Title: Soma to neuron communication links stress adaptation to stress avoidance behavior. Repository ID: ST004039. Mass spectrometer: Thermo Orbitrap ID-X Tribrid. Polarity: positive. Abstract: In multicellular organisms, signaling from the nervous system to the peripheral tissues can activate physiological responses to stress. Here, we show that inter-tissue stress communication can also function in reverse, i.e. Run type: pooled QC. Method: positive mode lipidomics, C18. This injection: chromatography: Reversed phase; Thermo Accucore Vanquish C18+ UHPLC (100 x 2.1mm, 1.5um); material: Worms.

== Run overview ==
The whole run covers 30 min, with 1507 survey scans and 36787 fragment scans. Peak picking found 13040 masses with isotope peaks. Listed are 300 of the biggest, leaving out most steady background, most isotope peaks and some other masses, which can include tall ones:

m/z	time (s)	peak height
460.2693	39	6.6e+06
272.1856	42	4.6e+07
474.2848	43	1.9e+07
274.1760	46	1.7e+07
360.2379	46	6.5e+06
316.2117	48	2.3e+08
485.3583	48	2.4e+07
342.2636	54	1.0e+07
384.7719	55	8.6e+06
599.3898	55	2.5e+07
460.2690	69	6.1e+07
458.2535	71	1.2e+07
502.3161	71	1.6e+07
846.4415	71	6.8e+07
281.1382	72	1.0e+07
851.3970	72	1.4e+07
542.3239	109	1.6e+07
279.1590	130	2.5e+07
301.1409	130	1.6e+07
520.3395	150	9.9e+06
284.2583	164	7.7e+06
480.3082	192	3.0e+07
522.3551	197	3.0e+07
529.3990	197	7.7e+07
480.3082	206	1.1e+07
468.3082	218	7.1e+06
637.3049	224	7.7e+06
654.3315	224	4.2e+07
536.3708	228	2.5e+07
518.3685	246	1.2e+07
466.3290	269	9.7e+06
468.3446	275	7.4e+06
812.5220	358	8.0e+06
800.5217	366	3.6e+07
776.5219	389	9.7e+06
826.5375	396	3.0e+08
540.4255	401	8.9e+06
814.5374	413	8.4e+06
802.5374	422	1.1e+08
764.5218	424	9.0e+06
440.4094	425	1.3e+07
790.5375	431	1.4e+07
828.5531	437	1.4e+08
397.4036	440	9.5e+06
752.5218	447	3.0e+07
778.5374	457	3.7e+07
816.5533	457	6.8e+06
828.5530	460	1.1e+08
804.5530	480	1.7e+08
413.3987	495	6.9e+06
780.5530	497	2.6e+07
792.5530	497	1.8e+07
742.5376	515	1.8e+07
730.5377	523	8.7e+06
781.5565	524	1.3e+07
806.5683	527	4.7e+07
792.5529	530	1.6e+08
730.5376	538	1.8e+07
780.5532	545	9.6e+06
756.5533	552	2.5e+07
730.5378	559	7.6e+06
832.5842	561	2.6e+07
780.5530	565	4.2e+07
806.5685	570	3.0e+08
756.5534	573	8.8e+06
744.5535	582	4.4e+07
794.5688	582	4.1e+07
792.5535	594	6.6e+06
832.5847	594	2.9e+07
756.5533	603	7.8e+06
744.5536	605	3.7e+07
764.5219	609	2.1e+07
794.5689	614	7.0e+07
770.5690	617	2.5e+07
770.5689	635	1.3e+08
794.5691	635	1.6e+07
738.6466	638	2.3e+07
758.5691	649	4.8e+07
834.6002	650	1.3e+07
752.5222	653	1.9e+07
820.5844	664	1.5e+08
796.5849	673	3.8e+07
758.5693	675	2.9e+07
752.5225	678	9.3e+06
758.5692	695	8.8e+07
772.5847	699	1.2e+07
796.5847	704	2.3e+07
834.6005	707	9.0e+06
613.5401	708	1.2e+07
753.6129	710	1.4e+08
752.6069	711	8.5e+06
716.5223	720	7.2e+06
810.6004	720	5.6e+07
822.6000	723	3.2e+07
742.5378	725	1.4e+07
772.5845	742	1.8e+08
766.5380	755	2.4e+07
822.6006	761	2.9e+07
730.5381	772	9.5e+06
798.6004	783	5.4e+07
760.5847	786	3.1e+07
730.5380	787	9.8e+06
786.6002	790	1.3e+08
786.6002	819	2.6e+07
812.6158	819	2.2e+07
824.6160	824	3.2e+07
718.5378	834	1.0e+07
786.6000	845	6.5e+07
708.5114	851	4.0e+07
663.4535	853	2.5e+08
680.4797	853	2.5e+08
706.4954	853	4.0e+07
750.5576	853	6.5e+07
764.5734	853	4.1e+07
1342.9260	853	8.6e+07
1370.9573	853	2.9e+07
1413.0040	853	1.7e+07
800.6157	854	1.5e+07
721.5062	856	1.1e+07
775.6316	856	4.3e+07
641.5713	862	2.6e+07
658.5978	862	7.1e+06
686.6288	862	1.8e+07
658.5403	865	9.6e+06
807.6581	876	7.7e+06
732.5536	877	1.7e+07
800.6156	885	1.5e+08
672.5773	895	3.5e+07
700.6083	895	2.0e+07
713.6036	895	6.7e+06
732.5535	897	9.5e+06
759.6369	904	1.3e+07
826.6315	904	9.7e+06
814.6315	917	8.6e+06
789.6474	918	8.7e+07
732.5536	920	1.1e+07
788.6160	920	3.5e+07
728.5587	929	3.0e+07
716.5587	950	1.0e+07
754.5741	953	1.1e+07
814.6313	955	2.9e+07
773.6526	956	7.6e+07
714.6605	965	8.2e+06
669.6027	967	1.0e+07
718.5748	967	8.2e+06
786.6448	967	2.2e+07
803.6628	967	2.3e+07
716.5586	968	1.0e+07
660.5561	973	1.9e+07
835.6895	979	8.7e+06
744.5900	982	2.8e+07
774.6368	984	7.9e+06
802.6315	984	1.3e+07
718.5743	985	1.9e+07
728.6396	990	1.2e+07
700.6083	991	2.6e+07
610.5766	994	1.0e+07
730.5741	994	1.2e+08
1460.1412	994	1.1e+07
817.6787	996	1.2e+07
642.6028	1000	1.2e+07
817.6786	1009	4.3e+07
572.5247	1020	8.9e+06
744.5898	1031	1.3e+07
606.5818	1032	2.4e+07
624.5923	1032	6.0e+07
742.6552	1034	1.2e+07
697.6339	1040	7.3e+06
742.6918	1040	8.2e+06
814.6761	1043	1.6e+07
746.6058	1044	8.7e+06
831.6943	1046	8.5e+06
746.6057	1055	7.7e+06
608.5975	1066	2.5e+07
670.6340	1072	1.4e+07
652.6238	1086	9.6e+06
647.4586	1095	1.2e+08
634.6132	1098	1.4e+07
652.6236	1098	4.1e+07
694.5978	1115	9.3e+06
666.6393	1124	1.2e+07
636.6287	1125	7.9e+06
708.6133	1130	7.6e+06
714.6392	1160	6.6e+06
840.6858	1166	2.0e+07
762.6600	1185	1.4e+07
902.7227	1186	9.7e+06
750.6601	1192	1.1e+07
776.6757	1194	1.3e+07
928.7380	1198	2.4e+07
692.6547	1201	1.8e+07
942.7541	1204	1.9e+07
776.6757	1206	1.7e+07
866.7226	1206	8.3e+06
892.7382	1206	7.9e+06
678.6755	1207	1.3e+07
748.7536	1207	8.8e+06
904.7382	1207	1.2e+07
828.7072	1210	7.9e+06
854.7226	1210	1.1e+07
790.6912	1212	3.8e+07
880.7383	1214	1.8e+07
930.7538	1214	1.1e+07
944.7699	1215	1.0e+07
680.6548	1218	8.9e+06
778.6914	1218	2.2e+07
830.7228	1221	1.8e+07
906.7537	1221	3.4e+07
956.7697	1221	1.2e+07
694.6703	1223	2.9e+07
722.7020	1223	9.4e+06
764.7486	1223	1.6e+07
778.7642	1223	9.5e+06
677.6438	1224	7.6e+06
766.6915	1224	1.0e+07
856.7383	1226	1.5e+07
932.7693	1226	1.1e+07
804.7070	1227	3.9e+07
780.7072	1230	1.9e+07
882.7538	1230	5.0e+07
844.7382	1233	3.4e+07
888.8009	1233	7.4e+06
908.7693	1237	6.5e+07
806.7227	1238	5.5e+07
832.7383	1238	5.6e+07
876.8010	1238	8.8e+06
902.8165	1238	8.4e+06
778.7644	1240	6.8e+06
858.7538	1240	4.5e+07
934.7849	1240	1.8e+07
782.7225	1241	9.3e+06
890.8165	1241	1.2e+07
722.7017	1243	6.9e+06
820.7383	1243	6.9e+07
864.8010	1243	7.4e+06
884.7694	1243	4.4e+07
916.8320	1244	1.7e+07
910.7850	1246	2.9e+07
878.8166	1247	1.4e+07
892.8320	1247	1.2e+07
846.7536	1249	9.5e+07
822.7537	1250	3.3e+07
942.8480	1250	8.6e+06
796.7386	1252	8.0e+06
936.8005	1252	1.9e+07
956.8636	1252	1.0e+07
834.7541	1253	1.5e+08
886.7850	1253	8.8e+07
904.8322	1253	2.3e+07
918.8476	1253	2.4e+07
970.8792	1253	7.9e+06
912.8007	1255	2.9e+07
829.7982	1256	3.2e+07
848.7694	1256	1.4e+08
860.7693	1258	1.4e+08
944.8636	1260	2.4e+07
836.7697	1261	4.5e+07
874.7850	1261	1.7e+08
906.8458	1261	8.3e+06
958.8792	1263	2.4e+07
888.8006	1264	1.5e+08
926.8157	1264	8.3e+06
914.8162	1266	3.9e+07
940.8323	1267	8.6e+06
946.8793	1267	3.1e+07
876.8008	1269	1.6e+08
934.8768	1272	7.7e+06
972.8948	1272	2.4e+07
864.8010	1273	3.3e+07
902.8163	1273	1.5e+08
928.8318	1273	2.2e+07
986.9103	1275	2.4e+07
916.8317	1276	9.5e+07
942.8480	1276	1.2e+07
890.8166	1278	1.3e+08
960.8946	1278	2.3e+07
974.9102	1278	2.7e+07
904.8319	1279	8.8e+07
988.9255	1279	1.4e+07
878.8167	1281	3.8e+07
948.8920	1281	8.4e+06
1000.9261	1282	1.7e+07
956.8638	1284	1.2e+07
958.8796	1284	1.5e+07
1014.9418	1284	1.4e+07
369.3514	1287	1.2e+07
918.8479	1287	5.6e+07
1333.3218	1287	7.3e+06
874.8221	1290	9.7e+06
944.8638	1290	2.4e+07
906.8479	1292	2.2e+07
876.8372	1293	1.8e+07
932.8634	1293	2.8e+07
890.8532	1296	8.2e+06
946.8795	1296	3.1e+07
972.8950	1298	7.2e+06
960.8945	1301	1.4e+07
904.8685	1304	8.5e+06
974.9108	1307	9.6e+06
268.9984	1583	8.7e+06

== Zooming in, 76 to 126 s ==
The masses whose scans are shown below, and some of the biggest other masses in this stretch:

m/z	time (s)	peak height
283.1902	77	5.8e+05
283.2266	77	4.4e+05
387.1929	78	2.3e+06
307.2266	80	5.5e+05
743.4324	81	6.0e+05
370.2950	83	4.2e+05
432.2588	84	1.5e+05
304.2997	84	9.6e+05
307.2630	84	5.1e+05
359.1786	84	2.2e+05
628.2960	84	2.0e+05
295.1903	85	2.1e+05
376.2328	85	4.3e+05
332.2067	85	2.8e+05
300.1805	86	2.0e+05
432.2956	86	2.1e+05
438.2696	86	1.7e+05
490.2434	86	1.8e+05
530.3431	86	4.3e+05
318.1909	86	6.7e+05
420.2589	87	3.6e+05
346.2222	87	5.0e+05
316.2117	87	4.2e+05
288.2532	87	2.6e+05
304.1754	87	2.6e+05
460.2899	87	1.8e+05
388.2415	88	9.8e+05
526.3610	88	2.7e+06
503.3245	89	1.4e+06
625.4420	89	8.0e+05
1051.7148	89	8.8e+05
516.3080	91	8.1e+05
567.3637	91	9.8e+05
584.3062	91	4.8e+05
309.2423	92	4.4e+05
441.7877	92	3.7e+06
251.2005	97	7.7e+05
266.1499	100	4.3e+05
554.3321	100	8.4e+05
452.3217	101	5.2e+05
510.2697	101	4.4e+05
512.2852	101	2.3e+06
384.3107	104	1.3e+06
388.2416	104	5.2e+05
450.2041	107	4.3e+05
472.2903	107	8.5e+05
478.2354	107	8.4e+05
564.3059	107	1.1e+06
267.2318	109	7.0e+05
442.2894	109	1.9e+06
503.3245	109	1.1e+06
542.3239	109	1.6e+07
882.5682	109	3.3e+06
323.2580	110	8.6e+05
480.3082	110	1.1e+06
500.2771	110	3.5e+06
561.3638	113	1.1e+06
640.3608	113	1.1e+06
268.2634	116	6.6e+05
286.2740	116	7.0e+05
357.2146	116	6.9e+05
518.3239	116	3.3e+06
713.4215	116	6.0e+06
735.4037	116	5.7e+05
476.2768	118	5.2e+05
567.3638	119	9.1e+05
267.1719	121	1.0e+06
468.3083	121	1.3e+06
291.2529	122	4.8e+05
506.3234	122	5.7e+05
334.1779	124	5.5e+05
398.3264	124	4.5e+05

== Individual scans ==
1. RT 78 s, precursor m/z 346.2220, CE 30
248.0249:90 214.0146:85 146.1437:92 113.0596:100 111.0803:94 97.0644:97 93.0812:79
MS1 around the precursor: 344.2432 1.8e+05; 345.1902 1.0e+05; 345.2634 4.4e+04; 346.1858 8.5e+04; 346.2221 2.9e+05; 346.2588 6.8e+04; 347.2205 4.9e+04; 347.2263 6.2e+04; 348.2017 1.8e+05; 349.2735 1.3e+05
Tentative composition C17H32NO6+. This scan alone may not settle the call. Some main peaks are unassigned, so the spectrum may be mixed.

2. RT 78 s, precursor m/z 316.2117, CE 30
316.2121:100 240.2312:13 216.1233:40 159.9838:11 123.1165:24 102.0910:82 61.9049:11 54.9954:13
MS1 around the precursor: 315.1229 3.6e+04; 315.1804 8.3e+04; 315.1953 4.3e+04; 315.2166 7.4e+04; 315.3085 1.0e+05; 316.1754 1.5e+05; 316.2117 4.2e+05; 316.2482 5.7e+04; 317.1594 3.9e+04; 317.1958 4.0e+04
[M+H]+ of C16H29NO5; best candidate, uncertain: COC(=O)CCC(=O)OCCN1C(C)(C)CC(O)CC1(C)C. This scan alone may not settle the call. (p = 0.57).
Fragment ions: 316.2121 precursor; 216.1233 C10H18NO4+; 123.1165 C9H15+; 102.0910 C5H12NO+
Structure candidates for C16H29NO5 [M+H]+, most likely first: COC(=O)CCC(=O)OCCN1C(C)(C)CC(O)CC1(C)C, p=57%; C=C(CC(=O)OC)OOCCN1C(C)(C)CC(O)CC1(C)C, p=6%; none of these, p=37%

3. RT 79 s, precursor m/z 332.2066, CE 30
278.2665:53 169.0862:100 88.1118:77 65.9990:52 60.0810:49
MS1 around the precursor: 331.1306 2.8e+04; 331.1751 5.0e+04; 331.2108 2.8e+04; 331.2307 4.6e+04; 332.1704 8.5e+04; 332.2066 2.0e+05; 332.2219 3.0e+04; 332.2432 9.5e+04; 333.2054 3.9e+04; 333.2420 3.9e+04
Tentative composition C16H30NO6+. This scan alone may not settle the call. (p = 0.71) The spectrum may be mixed.
Fragment ions: 169.0862 C9H13O3+; 88.1118 C5H14N+; 60.0810 C3H10N+

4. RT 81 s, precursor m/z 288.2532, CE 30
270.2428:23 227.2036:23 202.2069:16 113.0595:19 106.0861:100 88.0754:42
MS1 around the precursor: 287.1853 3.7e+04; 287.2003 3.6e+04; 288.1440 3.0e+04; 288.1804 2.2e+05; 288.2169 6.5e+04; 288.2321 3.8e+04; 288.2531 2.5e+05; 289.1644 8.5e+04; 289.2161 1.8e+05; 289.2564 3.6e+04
Lauryl diethanolamide, CCCCCCCCCCCC(=O)N(CCO)CCO or a close isomer (C16H33NO3, [M+H]+). (p = 0.97). Likely class: Fatty Acyls.
Fragment ions: 270.2428 C16H32NO2+ (H2O lost); 113.0595 C6H9O2+; 106.0861 C4H12NO2+; 88.0754 C4H10NO+
Structure candidates for C16H33NO3 [M+H]+, most likely first: Lauryl diethanolamide, CCCCCCCCCCCC(=O)N(CCO)CCO, p=16%; none of these, p=84%

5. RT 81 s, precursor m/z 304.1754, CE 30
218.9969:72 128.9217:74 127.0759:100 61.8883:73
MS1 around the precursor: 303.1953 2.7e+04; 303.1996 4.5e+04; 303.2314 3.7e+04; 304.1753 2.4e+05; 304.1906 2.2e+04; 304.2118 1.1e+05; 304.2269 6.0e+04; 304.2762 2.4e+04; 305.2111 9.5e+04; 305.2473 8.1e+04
Tentative composition C14H26NO6+. This scan alone may not settle the call. Some main peaks are unassigned, so the spectrum may be mixed. The spectrum may be mixed.

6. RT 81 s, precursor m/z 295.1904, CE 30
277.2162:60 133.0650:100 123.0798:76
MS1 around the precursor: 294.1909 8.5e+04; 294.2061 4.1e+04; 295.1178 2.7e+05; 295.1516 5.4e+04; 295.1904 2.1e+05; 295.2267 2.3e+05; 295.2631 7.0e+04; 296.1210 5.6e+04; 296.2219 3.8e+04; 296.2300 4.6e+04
Tentative composition C17H27O4+. This scan alone may not settle the call. (p = 0.88) The spectrum may be mixed.
Fragment ions: 133.0650 C9H9O+; 123.0798 C8H11O+

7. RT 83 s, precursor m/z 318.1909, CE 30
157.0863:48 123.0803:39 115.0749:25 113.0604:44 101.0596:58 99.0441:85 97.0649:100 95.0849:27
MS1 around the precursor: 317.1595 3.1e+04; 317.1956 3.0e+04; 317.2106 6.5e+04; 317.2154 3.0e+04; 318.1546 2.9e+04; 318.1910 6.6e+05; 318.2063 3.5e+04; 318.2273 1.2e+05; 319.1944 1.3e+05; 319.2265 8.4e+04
Tentative composition C15H28NO6+. (p = 0.87).
Fragment ions: 157.0863 C8H13O3+; 123.0803 C8H11O+; 115.0749 C6H11O2+; 113.0604 C6H9O2+; 101.0596 C5H9O2+; 99.0441 C5H7O2+; 97.0649 C6H9O+; 95.0849 C7H11+

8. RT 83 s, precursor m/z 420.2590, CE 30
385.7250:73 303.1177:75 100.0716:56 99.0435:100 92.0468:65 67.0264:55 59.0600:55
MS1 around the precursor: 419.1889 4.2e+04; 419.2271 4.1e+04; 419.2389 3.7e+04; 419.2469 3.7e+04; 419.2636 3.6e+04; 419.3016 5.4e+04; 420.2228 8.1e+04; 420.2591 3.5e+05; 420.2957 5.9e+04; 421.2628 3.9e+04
Tentative composition C20H38NO8+. This scan alone may not settle the call.

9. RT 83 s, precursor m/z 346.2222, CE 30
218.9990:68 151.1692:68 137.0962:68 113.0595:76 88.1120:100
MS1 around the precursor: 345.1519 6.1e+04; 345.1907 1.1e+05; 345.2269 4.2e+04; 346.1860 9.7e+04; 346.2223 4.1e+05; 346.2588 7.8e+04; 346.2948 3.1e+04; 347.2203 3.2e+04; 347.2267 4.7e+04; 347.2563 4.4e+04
Tentative composition C17H32NO6+. This scan alone may not settle the call. (p = 0.87).
Fragment ions: 137.0962 C9H13O+; 113.0595 C6H9O2+; 88.1120 C5H14N+

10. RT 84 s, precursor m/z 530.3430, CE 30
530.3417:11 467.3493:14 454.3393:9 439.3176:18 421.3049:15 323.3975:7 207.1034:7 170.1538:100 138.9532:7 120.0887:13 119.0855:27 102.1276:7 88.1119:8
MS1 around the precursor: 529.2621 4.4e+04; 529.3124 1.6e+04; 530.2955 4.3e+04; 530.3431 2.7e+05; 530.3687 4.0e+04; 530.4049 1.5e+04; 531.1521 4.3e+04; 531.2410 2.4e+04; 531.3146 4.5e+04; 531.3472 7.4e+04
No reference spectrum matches. No formula scored well. Small ions: 170.1538 C10H20NO+, 119.0855 C9H11+, 102.1276 C6H16N+, 88.1119 C5H14N+.

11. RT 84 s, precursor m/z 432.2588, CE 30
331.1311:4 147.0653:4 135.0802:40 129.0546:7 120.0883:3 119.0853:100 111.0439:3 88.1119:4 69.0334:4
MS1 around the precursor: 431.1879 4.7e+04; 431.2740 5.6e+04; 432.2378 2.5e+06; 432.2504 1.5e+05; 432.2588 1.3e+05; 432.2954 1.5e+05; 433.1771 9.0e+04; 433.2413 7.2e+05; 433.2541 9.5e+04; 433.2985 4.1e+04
Tentative composition C21H38NO8+. The call may need more than this one scan. (p = 0.57) The spectrum may be mixed.
Fragment ions: 135.0802 C9H11O+; 129.0546 C6H9O3+; 119.0853 C9H11+

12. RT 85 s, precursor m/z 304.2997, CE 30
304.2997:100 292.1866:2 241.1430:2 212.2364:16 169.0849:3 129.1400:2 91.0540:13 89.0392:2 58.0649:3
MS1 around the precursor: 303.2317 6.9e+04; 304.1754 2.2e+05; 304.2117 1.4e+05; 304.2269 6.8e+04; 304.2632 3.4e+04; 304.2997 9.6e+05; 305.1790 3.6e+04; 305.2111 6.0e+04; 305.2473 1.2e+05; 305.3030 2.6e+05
Benzododecinium, CCCCCCCCCCCC[N+](C)(C)Cc1ccccc1 or a close isomer (C21H38N, [M]+). (p = 0.92).
Fragment ions: 304.2997 precursor; 212.2364 C14H30N+ (C7H8 lost); 91.0540 C7H7+; 89.0392 C7H5+; 58.0649 C3H8N+

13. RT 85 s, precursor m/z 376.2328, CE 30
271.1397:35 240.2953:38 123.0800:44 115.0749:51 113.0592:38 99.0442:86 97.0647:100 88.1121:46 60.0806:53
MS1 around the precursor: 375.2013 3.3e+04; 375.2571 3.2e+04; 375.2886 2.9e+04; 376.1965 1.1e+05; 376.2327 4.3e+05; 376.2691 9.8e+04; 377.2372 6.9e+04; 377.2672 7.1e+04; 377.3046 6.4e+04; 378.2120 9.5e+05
Tentative composition C18H34NO7+. (p = 0.70).
Fragment ions: 123.0800 C8H11O+; 115.0749 C6H11O2+; 113.0592 C6H9O2+; 99.0442 C5H7O2+; 97.0647 C6H9O+; 88.1121 C5H14N+; 60.0806 C3H10N+

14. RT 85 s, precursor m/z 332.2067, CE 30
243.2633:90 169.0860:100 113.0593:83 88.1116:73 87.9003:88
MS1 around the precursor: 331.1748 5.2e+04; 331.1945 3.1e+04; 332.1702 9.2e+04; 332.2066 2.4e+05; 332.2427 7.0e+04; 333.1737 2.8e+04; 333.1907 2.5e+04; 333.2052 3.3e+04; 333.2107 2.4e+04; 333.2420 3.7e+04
Tentative composition C16H30NO6+. This scan alone may not settle the call. (p = 0.71).
Fragment ions: 169.0860 C9H13O3+; 113.0593 C6H9O2+; 88.1116 C5H14N+

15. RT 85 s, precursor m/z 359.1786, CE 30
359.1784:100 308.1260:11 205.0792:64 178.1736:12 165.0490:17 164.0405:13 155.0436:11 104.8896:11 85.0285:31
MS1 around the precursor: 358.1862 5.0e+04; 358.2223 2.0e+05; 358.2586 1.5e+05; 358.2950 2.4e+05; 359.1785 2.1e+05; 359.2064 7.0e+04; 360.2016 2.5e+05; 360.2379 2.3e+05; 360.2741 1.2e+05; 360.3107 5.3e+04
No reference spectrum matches. Tentative formulas, best first: C20H27N2O2S+ 0.13. Small ions: 85.0285 C4H5O2+. The spectrum may be mixed.

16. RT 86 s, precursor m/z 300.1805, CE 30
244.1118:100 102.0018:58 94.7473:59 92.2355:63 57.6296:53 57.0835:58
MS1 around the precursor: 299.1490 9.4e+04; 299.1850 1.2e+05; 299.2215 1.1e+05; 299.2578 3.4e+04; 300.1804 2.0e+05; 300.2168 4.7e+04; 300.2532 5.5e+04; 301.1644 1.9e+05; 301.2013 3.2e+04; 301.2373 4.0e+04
Tentative composition C15H26NO5+. This scan alone may not settle the call. Some main peaks are unassigned, so the spectrum may be mixed.

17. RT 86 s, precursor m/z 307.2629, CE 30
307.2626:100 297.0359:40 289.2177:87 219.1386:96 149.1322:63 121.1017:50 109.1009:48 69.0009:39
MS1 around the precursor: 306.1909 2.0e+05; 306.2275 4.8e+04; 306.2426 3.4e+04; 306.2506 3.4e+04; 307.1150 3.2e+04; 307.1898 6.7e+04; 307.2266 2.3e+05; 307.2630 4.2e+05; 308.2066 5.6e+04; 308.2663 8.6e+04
Ion formula C20H35O2+; adduct and structure open. This scan alone may not settle the call. Some main peaks are unassigned, so the spectrum may be mixed. The spectrum may be mixed.

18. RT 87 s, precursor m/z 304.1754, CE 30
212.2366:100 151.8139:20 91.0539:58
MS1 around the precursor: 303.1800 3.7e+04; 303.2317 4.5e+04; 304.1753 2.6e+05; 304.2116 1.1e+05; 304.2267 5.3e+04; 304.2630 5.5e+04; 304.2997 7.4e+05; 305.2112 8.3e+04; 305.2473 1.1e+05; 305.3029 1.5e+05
Tentative composition C14H26NO6+. This scan alone may not settle the call. The spectrum may be mixed.

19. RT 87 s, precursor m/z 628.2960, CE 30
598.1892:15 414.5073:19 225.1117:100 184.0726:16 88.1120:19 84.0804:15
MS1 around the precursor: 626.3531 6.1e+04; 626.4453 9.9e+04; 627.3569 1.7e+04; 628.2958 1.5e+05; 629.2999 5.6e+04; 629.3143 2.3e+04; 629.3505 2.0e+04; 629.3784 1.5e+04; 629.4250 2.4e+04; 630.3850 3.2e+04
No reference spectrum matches. Tentative formulas, best first: C30H46NO13+ 0.62. Small ions: 88.1120 C5H14N+, 84.0804 C5H10N+.

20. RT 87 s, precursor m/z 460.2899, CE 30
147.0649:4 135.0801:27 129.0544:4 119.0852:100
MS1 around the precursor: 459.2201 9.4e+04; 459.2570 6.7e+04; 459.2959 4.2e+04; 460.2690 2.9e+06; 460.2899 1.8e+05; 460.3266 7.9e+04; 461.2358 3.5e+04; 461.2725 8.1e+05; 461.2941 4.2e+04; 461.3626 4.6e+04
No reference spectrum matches. Tentative formulas, best first: C23H42NO8+ 0.78. The first would be C23H38O8 as [M+NH4]+. Assuming C23H42NO8+: assigned ions: 147.0649 C6H11O4+, 135.0801 C9H11O+, 129.0544 C6H9O3+, 119.0852 C9H11+. The spectrum may be mixed.

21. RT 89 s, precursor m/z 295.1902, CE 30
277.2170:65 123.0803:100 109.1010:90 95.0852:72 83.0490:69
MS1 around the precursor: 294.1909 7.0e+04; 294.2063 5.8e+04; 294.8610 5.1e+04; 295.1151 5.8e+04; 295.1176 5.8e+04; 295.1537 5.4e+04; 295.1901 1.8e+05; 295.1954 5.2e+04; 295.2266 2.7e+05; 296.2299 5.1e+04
Ion formula C17H27O4+; adduct and structure open. (p = 0.99).
Fragment ions: 123.0803 C8H11O+; 109.1010 C8H13+; 95.0852 C7H11+; 83.0490 C5H7O+

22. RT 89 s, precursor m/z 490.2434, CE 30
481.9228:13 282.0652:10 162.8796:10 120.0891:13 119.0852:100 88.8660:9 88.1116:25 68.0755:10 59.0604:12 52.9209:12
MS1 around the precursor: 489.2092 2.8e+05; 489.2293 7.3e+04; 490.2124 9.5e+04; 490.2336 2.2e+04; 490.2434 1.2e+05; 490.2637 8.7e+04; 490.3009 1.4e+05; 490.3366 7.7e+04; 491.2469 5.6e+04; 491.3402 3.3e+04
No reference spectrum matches. No formula scored well. Small ions: 119.0852 C9H11+, 88.1116 C5H14N+, 59.0604 C2H7N2+. The spectrum may be mixed.

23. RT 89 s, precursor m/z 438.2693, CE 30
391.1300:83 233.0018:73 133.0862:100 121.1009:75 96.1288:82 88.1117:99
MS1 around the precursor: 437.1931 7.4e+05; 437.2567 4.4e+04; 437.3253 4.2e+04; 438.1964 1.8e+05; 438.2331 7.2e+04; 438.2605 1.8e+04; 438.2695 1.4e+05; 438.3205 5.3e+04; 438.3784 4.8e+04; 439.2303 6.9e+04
Tentative composition C20H40NO9+. This ion alone may not settle the call. (p = 0.66) The spectrum may be mixed.
Fragment ions: 133.0862 C6H13O3+; 121.1009 C9H13+; 88.1117 C5H14N+

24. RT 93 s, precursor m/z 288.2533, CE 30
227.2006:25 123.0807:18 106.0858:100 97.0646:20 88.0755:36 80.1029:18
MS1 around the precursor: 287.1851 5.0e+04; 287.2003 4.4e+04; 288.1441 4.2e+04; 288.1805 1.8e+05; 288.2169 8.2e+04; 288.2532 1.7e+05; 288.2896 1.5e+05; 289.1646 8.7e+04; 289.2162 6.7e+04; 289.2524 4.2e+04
Lauryl diethanolamide, CCCCCCCCCCCC(=O)N(CCO)CCO or a close isomer (C16H33NO3, [M+H]+). (p = 0.96).
Fragment ions: 227.2006 C14H27O2+ (C2H7NO lost); 123.0807 C8H11O+; 106.0858 C4H12NO2+; 97.0646 C6H9O+; 88.0755 C4H10NO+
Structure candidates for C16H33NO3 [M+H]+, most likely first: Lauryl diethanolamide, CCCCCCCCCCCC(=O)N(CCO)CCO, p=15%; none of these, p=85%

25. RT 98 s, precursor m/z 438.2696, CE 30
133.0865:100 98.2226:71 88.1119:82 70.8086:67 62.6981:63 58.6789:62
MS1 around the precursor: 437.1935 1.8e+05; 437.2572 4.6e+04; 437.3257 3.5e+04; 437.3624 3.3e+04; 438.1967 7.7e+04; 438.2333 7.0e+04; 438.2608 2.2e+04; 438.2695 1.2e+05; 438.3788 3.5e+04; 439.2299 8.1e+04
Tentative composition C20H40NO9+. This ion alone may not settle the call. The spectrum may be mixed.

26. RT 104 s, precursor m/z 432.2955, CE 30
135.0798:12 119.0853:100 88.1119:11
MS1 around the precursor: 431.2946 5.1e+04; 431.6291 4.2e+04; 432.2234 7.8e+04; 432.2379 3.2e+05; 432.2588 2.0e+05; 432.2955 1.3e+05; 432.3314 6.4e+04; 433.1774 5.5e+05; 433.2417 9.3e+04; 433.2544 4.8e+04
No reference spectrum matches. Tentative formulas, best first: C22H42NO7+ 0.85. Assuming C22H42NO7+: fragment formulas: 135.0798 C9H11O+, 119.0853 C9H11+, 88.1119 C5H14N+. The spectrum may be mixed.

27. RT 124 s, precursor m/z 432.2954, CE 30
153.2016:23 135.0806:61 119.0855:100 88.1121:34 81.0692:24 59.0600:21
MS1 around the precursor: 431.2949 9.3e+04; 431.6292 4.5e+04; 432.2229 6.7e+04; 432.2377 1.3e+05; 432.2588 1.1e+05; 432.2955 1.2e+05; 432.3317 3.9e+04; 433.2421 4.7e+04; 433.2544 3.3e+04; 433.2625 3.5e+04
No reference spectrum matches. Tentative formulas, best first: C22H42NO7+ 0.51. Assuming C22H42NO7+: peaks explained: 135.0806 C9H11O+, 119.0855 C9H11+, 88.1121 C5H14N+, 81.0692 C6H9+. The spectrum may be mixed.

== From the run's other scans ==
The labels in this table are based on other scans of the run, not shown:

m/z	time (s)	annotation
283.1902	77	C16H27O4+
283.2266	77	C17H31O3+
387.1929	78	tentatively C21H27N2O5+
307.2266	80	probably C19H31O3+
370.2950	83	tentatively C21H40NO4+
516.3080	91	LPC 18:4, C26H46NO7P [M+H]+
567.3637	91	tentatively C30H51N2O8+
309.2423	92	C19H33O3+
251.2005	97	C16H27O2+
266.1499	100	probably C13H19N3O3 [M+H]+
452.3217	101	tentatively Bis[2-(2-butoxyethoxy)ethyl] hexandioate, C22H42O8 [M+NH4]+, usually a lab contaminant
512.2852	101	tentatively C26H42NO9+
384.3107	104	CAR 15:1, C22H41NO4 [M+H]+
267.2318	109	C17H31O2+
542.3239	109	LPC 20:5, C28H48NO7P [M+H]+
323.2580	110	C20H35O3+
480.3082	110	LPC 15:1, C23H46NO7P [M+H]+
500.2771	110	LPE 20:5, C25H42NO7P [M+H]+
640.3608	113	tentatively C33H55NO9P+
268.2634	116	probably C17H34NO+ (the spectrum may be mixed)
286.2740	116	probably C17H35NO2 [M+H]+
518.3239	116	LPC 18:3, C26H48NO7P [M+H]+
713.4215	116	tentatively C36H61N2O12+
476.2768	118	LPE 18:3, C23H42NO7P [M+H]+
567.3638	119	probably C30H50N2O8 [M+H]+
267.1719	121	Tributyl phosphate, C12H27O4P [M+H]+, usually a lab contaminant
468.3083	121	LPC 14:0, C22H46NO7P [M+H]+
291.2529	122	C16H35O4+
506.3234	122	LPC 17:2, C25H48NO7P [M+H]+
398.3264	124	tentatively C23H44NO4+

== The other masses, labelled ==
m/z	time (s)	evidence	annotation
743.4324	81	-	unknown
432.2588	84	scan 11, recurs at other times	tentatively C21H38NO8+ (the spectrum may be mixed) (perhaps background, or a peak's tail)
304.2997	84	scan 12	Benzododecinium or an isomer, C21H38N [M]+, usually a lab contaminant
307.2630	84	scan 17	probably C20H35O2+ (the spectrum may be mixed)
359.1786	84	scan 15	unknown
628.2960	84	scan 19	unknown
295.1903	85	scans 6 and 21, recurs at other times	tentatively C17H27O4+ (the spectrum may be mixed) (perhaps background, or a peak's tail)
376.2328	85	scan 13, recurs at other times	tentatively C18H34NO7+ (perhaps background, or a peak's tail)
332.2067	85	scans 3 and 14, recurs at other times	tentatively C16H30NO6+ (the spectrum may be mixed) (perhaps background, or a peak's tail)
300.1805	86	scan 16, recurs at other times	tentatively C15H26NO5+ (the spectrum may be mixed) (perhaps background, or a peak's tail)
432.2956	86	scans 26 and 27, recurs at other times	unknown (perhaps background, or a peak's tail)
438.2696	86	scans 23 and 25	tentatively C20H40NO9+ (the spectrum may be mixed)
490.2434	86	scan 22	unknown
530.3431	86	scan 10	unknown
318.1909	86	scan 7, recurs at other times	tentatively C15H28NO6+ (perhaps background, or a peak's tail)
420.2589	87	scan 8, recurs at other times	tentatively C20H38NO8+ (perhaps background, or a peak's tail)
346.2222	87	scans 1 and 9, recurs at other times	tentatively C17H32NO6+ (the spectrum may be mixed) (perhaps background, or a peak's tail)
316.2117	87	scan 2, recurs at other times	tentatively COC(=O)CCC(=O)OCCN1C(C)(C)CC(O)CC1(C)C, C16H29NO5 [M+H]+, usually a lab contaminant (perhaps background, or a peak's tail)
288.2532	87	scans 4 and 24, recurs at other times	Lauryl diethanolamide or an isomer, C16H33NO3 [M+H]+, usually a lab contaminant (perhaps background, or a peak's tail)
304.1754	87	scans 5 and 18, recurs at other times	tentatively C14H26NO6+ (the spectrum may be mixed) (perhaps background, or a peak's tail)
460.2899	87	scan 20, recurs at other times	unknown (perhaps background, or a peak's tail)
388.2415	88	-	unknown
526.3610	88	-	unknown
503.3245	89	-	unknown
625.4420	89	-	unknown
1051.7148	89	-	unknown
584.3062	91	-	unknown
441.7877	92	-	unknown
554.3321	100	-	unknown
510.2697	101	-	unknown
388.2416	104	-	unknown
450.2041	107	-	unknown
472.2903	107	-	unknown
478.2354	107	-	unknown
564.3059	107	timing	probably [M+Na]+ of the molecule that gives 542.3239 (LPC 20:5)
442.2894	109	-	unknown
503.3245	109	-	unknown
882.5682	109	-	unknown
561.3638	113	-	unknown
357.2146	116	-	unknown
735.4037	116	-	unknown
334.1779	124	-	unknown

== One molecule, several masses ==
- At 109 s, 2 masses probably come from one molecule, LPC 20:5 (C28H48NO7P): 542.3239 [M+H]+ and 564.3059 [M+Na]+.